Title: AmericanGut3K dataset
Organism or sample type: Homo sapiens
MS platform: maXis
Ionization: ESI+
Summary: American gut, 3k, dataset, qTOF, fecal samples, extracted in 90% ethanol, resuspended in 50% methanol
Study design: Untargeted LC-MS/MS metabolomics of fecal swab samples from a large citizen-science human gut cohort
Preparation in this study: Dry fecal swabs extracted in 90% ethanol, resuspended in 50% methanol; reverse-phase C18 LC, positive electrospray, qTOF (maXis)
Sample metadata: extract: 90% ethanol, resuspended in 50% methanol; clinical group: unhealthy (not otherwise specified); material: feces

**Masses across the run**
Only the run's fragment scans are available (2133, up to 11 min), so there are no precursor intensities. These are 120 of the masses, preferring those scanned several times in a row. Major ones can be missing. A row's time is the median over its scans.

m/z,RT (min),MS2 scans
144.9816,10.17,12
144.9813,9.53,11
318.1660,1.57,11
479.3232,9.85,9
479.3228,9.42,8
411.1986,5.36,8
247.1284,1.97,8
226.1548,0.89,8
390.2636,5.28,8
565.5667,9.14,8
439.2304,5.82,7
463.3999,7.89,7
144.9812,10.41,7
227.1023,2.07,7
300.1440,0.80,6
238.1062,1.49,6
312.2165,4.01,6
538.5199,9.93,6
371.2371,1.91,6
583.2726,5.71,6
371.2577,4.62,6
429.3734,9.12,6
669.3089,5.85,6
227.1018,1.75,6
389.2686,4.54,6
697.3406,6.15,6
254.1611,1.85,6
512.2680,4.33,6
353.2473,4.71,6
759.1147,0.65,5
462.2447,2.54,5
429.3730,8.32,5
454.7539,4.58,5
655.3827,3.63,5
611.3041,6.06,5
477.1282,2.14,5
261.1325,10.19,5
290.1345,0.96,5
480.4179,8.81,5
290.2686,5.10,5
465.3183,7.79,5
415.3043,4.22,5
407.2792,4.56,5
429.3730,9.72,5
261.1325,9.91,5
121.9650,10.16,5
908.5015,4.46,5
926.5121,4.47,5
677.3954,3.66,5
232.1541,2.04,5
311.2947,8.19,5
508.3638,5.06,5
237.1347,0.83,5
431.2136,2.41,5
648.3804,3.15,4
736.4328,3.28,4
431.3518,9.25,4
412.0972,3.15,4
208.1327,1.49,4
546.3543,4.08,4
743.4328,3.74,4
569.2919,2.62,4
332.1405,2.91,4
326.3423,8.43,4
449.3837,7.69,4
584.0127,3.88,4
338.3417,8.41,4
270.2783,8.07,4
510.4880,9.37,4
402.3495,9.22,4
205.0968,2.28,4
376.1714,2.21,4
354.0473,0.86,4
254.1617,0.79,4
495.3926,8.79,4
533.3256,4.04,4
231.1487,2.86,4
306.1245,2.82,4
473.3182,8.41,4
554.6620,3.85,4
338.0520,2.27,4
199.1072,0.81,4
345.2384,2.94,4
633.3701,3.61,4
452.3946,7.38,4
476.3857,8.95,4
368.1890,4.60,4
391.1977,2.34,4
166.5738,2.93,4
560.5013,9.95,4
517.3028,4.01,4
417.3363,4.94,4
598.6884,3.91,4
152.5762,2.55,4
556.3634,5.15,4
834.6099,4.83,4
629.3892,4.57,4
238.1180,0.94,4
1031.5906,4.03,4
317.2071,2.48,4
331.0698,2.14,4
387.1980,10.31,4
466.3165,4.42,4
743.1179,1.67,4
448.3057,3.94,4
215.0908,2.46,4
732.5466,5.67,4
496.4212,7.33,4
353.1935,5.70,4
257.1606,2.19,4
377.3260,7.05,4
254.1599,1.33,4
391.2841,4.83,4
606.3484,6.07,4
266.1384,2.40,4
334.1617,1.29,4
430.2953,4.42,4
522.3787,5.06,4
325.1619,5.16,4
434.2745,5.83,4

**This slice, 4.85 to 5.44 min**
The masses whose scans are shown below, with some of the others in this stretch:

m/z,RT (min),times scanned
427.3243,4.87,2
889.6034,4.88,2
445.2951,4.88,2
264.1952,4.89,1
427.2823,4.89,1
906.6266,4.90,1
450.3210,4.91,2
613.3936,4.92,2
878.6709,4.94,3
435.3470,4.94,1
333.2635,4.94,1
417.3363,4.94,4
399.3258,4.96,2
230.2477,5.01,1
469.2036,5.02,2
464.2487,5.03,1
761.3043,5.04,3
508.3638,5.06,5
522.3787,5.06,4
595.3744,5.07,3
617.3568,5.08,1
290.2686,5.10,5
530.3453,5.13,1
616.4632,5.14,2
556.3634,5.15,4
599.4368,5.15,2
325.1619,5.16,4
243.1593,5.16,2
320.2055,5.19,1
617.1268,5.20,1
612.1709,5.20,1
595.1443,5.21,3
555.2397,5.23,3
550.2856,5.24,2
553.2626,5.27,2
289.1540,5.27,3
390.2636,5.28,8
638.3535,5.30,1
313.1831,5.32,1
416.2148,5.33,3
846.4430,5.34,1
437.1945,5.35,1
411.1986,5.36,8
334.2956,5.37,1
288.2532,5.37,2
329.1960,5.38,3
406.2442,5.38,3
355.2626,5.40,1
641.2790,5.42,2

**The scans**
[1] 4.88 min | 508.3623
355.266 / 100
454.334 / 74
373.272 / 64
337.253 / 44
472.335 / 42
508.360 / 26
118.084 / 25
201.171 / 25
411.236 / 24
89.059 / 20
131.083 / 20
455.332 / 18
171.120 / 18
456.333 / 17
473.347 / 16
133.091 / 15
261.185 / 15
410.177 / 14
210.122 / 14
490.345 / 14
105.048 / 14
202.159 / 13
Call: Best ion formula, uncertain: C29H50NO6+.

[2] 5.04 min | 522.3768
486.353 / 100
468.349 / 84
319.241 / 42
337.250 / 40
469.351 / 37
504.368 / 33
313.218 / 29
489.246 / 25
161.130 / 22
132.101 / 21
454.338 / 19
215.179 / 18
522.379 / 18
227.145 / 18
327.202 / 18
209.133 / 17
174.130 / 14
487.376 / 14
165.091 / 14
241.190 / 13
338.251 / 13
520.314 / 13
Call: Likely formula C30H51NO6 ([M+H]+, ion C30H52NO6+).

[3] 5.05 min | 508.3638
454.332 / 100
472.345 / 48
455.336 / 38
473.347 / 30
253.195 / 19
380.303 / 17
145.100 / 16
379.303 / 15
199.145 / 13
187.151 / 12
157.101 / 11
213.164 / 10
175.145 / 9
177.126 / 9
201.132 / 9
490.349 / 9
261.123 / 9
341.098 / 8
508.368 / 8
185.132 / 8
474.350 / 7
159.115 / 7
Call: Likely formula C29H49NO6 ([M+H]+, ion C29H50NO6+). Class: Steroids and steroid derivatives.
Peak assignments:
  157.101 = C12H13+
  177.126 = C12H17O+
  185.132 = C14H17+
  213.164 = C16H21+
  253.195 = C19H25+
  379.303 = C20H43O6+ (C9H7N lost)
  454.332 = C29H44NO3+ (3 H2O lost)
  473.347 = C29H47NO4+•
  490.349 = C29H48NO5+ (H2O lost)
  508.368 = C29H50NO6+ precursor

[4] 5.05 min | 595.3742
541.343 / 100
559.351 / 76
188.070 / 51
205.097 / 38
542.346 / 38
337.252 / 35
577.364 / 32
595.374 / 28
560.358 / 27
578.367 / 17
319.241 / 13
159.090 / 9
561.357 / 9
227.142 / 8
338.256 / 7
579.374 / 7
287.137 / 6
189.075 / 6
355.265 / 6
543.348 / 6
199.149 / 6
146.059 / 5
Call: Formula C35H50N2O6, ion [M+H]+. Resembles Trp-CA (CC(CCC(=O)NC(Cc1c[nH]c2ccccc12)C(=O)O)C1CCC2C3C(O)CC4CC(O)CCC4(C)C3CC(O)C12C) but not peak for peak; possibly an isomer. The spectrum does not separate it from Trp-bMCA (CC(CCC(=O)NC(Cc1c[nH]c2ccccc12)C(=O)O)C1CCC2C3C(O)C(O)C4CC(O)CCC4(C)C3CCC12C).
Peak assignments:
  188.070 = C11H10NO2+
  199.149 = C15H19+
  205.097 = C11H13N2O2+
  227.142 = C16H19O+
  287.137 = C16H19N2O3+
  319.241 = C24H31+
  337.252 = C24H33O+
  541.343 = C35H45N2O3+ (3 H2O lost)
  559.351 = C35H47N2O4+ (2 H2O lost)
  595.374 = C35H51N2O6+ precursor

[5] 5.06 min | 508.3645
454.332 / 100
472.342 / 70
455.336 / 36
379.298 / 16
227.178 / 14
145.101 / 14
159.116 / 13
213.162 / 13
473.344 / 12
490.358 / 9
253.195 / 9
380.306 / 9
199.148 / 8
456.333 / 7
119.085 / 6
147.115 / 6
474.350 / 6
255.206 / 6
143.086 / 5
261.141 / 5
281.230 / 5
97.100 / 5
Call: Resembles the [M+H]+ spectrum of trihydroxycholestanoic acid (CC(CCCC(C)C1CCC2C3C(O)CC4CC(O)CCC4(C)C3CC(O)C12C)C(=O)O, m/z 451.3418); the precursor differs by +C2H3NO. 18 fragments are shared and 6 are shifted. Likely C29H49NO6, observed as [M+H]+. The link is tentative.
Peak assignments:
  97.100 = C7H13+
  119.085 = C9H11+
  143.086 = C11H11+
  145.101 = C11H13+
  159.116 = C12H15+
  199.148 = C15H19+
  213.162 = C16H21+
  253.195 = C19H25+
  379.298 = C27H39O+
  454.332 = C29H44NO3+ (3 H2O lost)
  472.342 = C29H46NO4+ (2 H2O lost)

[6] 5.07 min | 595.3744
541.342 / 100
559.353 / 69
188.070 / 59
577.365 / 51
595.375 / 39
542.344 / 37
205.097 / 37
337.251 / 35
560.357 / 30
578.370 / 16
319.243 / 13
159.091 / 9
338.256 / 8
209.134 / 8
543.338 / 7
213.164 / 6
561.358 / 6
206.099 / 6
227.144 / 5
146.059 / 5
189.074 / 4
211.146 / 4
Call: C35H50N2O6, [M+H]+: Trp-CA or an isomer (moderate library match). CC(CCC(=O)NC(Cc1c[nH]c2ccccc12)C(=O)O)C1CCC2C3C(O)CC4CC(O)CCC4(C)C3CC(O)C12C.
Peak assignments:
  146.059 = C9H8NO+
  159.091 = C10H11N2+
  188.070 = C11H10NO2+
  205.097 = C11H13N2O2+
  213.164 = C16H21+
  319.243 = C24H31+
  337.251 = C24H33O+
  541.342 = C35H45N2O3+ (3 H2O lost)
  559.353 = C35H47N2O4+ (2 H2O lost)
  595.375 = C35H51N2O6+ precursor

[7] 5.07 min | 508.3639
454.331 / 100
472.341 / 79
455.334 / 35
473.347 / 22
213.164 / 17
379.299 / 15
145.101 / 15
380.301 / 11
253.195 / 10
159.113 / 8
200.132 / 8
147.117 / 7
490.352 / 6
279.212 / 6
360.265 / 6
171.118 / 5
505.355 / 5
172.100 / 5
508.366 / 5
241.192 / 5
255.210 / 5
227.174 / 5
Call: Likely formula C29H49NO6 ([M+H]+, ion C29H50NO6+). Class: Steroids and steroid derivatives.
Peak assignments:
  145.101 = C11H13+
  147.117 = C11H15+
  213.164 = C16H21+
  253.195 = C19H25+
  255.210 = C19H27+
  379.299 = C27H39O+
  380.301 = C19H42NO6+ (C10H8 lost)
  454.331 = C29H44NO3+ (3 H2O lost)
  472.341 = C29H46NO4+ (2 H2O lost)
  490.352 = C29H48NO5+ (H2O lost)
  508.366 = C29H50NO6+ precursor

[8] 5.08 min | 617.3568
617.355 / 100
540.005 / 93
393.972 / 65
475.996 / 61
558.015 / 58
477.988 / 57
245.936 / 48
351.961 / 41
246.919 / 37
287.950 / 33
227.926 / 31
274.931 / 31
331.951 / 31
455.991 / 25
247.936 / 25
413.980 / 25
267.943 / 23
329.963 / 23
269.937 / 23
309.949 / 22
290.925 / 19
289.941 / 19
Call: Appears at about the same time as scan 4, and the two masses fit one molecule, C35H50N2O6, as [M+H]+ there and [M+Na]+ here. That would make the ion C35H50N2NaO6+.

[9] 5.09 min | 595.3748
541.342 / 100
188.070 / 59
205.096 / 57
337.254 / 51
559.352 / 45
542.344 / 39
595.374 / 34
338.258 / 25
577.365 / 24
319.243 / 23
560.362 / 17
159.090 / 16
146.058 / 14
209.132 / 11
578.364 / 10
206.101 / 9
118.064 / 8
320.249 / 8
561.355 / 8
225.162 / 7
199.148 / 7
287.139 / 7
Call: Formula C35H50N2O6, ion [M+H]+. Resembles Trp-CA (CC(CCC(=O)NC(Cc1c[nH]c2ccccc12)C(=O)O)C1CCC2C3C(O)CC4CC(O)CCC4(C)C3CC(O)C12C) but not peak for peak; possibly an isomer.
Peak assignments:
  159.090 = C10H11N2+
  188.070 = C11H10NO2+
  199.148 = C15H19+
  205.096 = C11H13N2O2+
  209.132 = C16H17+
  287.139 = C16H19N2O3+
  337.254 = C24H33O+
  541.342 = C35H45N2O3+ (3 H2O lost)
  559.352 = C35H47N2O4+ (2 H2O lost)
  595.374 = C35H51N2O6+ precursor

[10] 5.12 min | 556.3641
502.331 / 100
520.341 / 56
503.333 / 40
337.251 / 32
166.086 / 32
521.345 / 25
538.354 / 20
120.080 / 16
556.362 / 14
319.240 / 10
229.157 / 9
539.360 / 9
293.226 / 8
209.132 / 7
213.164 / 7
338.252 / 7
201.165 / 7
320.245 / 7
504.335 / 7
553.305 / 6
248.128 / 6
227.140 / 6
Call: Formula C33H49NO6, ion [M+H]+. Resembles Phe-CA (CC(CCC(=O)NC(Cc1ccccc1)C(=O)O)C1CCC2C3C(O)CC4CC(O)CCC4(C)C3CC(O)C12C) but not peak for peak; possibly an isomer.
Peak assignments:
  120.080 = C8H10N+
  166.086 = C9H12NO2+
  209.132 = C16H17+
  213.164 = C16H21+
  229.157 = C16H21O+
  248.128 = C14H18NO3+
  293.226 = C22H29+
  319.240 = C24H31+
  337.251 = C24H33O+
  502.331 = C33H44NO3+ (3 H2O lost)
  520.341 = C33H46NO4+ (2 H2O lost)
  556.362 = C33H50NO6+ precursor

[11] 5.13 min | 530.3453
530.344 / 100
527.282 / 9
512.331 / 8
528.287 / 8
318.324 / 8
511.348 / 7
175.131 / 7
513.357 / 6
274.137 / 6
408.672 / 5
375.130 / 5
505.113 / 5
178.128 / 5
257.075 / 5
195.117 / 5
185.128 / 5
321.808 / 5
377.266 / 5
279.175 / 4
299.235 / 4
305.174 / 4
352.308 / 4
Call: Elutes with scan 3, and together they fit one molecule, C29H49NO6, as [M+H]+ there and [M+Na]+ here. The ion is then C29H49NNaO6+.

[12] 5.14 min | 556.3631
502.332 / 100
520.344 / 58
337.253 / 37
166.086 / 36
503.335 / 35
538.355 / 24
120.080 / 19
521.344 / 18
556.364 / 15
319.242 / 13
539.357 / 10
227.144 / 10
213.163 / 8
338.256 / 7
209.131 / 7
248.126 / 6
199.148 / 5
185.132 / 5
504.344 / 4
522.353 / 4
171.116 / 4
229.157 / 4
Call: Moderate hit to Phe-CA, CC(CCC(=O)NC(Cc1ccccc1)C(=O)O)C1CCC2C3C(O)CC4CC(O)CCC4(C)C3CC(O)C12C; C33H49NO6 as [M+H]+. The formula is firmer than the structure.
Peak assignments:
  120.080 = C8H10N+
  166.086 = C9H12NO2+
  171.116 = C13H15+
  185.132 = C14H17+
  199.148 = C15H19+
  209.131 = C16H17+
  213.163 = C16H21+
  248.126 = C14H18NO3+
  319.242 = C24H31+
  337.253 = C24H33O+
  502.332 = C33H44NO3+ (3 H2O lost)
  520.344 = C33H46NO4+ (2 H2O lost)
  556.364 = C33H50NO6+ precursor

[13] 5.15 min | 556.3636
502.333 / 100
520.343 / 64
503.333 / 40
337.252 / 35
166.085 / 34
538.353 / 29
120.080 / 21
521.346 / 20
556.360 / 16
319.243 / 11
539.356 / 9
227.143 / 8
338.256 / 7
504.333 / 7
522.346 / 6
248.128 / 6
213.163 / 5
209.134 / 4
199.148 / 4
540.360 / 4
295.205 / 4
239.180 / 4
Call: Tentative: Phe-CA (C33H49NO6, [M+H]+), CC(CCC(=O)NC(Cc1ccccc1)C(=O)O)C1CCC2C3C(O)CC4CC(O)CCC4(C)C3CC(O)C12C, or a close isomer.
Peak assignments:
  120.080 = C8H10N+
  166.085 = C9H12NO2+
  199.148 = C15H19+
  213.163 = C16H21+
  227.143 = C16H19O+
  239.180 = C18H23+
  248.128 = C14H18NO3+
  295.205 = C21H27O+
  319.243 = C24H31+
  337.252 = C24H33O+
  502.333 = C33H44NO3+ (3 H2O lost)
  520.343 = C33H46NO4+ (2 H2O lost)
  556.360 = C33H50NO6+ precursor

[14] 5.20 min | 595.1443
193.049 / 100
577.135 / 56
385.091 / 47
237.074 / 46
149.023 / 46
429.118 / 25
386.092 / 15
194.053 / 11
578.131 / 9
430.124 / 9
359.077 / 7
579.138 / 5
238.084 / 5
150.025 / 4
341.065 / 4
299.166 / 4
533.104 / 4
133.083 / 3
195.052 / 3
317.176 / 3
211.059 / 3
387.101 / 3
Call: Tentatively O=C(O)c1ccc(C(=O)OCCOC(=O)c2ccc(C(=O)OCCOC(=O)c3ccc(C(=O)OCCO)cc3)cc2)cc1 (C30H26O13, [M+H]+).
Peak assignments:
  149.023 = C8H5O3+
  193.049 = C10H9O4+
  237.074 = C12H13O5+
  359.077 = C18H15O8+
  385.091 = C20H17O8+
  429.118 = C22H21O9+ (C8H6O4 lost)
  577.135 = C30H25O12+ (H2O lost)
Possible structures for C30H26O13 [M+H]+ (probability):
  O=C(O)c1ccc(C(=O)OCCOC(=O)c2ccc(C(=O)OCCOC(=O)c3ccc(C(=O)OCCO)cc3)cc2)cc1: 0.60
  not listed: 0.40

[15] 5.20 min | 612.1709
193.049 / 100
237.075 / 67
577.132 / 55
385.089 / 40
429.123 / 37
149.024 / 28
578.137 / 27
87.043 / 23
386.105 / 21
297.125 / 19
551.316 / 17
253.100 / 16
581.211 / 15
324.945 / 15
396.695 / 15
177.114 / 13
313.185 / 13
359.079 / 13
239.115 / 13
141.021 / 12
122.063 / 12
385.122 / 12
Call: Elutes with scan 14, and the two masses fit one molecule, C30H26O13, as [M+H]+ there and [M+NH4]+ here. The ion is then C30H30NO13+.
Peak assignments:
  177.114 = C11H15NO+•
  193.049 = C10H9O4+
  237.075 = C12H13O5+
  239.115 = C12H17NO4+•
  253.100 = C20H13+
  297.125 = C22H17O+
  359.079 = C11H19O13+
  385.089 = C20H17O8+
  385.122 = C28H17O2+
  577.132 = C30H25O12+ (H2O + NH3 lost)
Possible structures for C30H26O13 [M+NH4]+ (probability):
  O=C(O)c1ccc(C(=O)OCCOC(=O)c2ccc(C(=O)OCCOC(=O)c3ccc(C(=O)OCCO)cc3)cc2)cc1: 0.21
  not listed: 0.79

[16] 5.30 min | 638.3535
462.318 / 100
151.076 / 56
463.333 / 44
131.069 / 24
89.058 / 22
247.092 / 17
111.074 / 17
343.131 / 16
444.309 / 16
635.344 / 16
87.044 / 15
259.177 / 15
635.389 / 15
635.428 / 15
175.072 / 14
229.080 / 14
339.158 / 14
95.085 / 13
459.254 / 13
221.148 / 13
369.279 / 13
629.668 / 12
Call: Precursor loses C6H8O6 to 462.318. By mass alone: 151.076 C9H11O2+, 95.085 C7H11+, 87.044 C4H7O2+.

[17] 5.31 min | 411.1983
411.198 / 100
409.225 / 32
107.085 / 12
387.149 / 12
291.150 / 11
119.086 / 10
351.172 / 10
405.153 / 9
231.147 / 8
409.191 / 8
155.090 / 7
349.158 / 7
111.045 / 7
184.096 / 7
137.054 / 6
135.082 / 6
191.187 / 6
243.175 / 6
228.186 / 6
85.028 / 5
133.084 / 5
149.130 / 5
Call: Best ion formula, uncertain: C19H32NaO8+. A better scan would help confirm this.

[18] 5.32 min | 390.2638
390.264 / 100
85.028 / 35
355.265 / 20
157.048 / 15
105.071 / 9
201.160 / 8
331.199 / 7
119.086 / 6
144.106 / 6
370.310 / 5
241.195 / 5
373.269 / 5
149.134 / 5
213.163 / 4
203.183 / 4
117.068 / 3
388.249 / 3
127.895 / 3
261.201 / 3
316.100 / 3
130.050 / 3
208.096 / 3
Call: Ion formula C23H36NO4+; adduct and structure open.

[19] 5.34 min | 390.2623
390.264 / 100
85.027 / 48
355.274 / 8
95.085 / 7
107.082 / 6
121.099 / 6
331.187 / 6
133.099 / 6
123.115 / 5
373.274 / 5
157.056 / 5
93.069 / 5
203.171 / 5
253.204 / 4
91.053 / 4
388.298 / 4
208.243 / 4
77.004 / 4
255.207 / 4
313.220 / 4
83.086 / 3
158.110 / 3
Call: Ion formula C23H36NO4+; adduct and structure open. A better scan would help confirm this.
Peak assignments:
  85.027 = C4H5O2+
  93.069 = C7H9+
  95.085 = C7H11+
  390.264 = C23H36NO4+ precursor

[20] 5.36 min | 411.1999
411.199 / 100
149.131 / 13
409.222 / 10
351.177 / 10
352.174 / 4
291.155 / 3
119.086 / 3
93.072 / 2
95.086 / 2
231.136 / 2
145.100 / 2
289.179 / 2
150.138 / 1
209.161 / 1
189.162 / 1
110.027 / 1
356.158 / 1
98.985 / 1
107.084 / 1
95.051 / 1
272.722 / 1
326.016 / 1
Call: Ion formula C19H32NaO8+; adduct and structure open. A better scan would help confirm this.

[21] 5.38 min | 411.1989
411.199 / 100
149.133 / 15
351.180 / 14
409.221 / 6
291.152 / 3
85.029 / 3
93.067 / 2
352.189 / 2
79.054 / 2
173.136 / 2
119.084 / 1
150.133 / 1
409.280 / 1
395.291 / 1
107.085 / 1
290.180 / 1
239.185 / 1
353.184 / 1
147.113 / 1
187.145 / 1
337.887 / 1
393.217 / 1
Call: Likely formula C19H32O8 ([M+Na]+, ion C19H32NaO8+).
Peak assignments:
  79.054 = C6H7+
  85.029 = C4H5O2+
  107.085 = C8H11+
  149.133 = C11H17+
  351.180 = C19H27O6+
  352.189 = C19H28O6+•
  411.199 = C19H32NaO8+ precursor

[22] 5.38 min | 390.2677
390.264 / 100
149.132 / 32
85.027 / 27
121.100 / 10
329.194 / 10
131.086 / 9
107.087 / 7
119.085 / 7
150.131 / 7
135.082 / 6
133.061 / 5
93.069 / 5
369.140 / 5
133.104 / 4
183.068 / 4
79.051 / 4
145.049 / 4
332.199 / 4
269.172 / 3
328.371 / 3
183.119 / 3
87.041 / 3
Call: Best ion formula, uncertain: C20H40NO4S+.

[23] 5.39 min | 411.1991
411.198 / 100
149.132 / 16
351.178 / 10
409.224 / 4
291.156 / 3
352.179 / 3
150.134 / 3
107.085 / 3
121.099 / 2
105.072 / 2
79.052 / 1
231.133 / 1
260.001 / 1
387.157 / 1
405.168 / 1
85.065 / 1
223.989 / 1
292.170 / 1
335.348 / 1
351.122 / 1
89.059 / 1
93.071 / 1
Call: Likely formula C19H32O8 ([M+Na]+, ion C19H32NaO8+). Class: Carboxylic acids and derivatives.
Peak assignments:
  85.065 = C5H9O+
  89.059 = C4H9O2+
  93.071 = C7H9+
  107.085 = C8H11+
  149.132 = C11H17+
  291.156 = C15H24NaO4+ (C4H8O4 lost)
  351.178 = C17H28NaO6+ (C2H4O2 lost)
  411.198 = C19H32NaO8+ precursor

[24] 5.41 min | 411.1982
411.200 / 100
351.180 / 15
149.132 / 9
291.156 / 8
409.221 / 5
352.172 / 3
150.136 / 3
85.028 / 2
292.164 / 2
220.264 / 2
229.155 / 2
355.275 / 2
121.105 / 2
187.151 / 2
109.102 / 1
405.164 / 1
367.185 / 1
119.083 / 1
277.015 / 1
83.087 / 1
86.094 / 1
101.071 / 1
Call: Best ion formula, uncertain: C19H32NaO8+.
Peak assignments:
  85.028 = C4H5O2+
  109.102 = C8H13+
  149.132 = C11H17+
  229.155 = C14H22NaO+ (C5H10O7 lost)
  291.156 = C15H24NaO4+ (C4H8O4 lost)
  351.180 = C19H27O6+
  411.200 = C19H32NaO8+ precursor

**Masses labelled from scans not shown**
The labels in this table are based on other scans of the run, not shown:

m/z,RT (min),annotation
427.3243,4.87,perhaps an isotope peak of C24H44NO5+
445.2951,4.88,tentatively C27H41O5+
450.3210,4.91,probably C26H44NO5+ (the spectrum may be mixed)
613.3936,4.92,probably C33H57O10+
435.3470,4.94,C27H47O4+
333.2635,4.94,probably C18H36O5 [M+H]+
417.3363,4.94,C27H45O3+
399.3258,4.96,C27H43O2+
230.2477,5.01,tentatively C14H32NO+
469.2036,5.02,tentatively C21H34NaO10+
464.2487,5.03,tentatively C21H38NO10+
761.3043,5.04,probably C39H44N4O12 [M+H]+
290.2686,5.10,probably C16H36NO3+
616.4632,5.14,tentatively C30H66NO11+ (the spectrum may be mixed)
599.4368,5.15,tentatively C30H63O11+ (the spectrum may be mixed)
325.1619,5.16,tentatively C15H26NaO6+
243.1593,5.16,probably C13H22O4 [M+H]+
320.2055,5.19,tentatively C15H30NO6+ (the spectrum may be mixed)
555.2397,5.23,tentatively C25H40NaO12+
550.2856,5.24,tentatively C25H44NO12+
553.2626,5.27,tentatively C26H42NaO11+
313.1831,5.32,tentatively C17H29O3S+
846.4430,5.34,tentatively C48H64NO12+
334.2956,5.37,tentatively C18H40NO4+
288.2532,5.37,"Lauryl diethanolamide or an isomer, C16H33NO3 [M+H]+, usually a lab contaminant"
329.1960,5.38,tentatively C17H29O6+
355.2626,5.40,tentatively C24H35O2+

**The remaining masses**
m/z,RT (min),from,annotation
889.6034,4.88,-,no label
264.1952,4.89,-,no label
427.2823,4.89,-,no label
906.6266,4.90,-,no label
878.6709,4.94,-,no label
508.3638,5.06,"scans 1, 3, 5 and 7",probably C29H49NO6 [M+H]+
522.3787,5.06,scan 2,probably C30H51NO6 [M+H]+
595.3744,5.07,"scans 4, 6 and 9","tentatively Trp-CA or an isomer, C35H50N2O6 [M+H]+"
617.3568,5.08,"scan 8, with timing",probably [M+Na]+ of the molecule that gives 595.3744 (tentatively Trp-CA or an isomer)
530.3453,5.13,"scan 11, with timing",probably [M+Na]+ of the molecule that gives 508.3638 (C29H49NO6)
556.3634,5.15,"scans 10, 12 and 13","tentatively Phe-CA or an isomer, C33H49NO6 [M+H]+"
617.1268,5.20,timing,"probably [M+Na]+ of the molecule that gives 595.1443 (C30H26O13), usually a lab contaminant"
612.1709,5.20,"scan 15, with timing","probably [M+NH4]+ of the molecule that gives 595.1443 (C30H26O13), usually a lab contaminant"
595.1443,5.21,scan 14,"tentatively O=C(O)c1ccc(C(=O)OCCOC(=O)c2ccc(C(=O)OCCOC(=O)c3ccc(C(=O)OCCO)cc3)cc2)cc1, C30H26O13 [M+H]+, usually a lab contaminant"
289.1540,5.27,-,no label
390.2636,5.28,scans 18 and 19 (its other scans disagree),probably C23H36NO4+
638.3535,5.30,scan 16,no label
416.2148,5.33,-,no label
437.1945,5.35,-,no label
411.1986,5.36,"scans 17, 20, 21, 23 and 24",probably C19H32O8 [M+Na]+
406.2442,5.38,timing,probably [M+NH4]+ of the molecule that gives 411.1986 (C19H32O8)
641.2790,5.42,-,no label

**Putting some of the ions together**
- At 5.06 min, 2 masses probably come from one molecule, C29H49NO6: 508.3638 [M+H]+ and 530.3453 [M+Na]+.
- At 5.07 min, 2 masses probably come from one molecule, tentatively Trp-CA or an isomer (C35H50N2O6): 595.3744 [M+H]+ and 617.3568 [M+Na]+.
- At 5.21 min, 3 masses probably come from one molecule, tentatively O=C(O)c1ccc(C(=O)OCCOC(=O)c2ccc(C(=O)OCCOC(=O)c3ccc(C(=O)OCCO)cc3)cc2)cc1 (C30H26O13), usually a lab contaminant: 595.1443 [M+H]+, 617.1268 [M+Na]+ and 612.1709 [M+NH4]+.
- At 5.36 min, 2 masses probably come from one molecule, C19H32O8: 411.1986 [M+Na]+ and 406.2442 [M+NH4]+.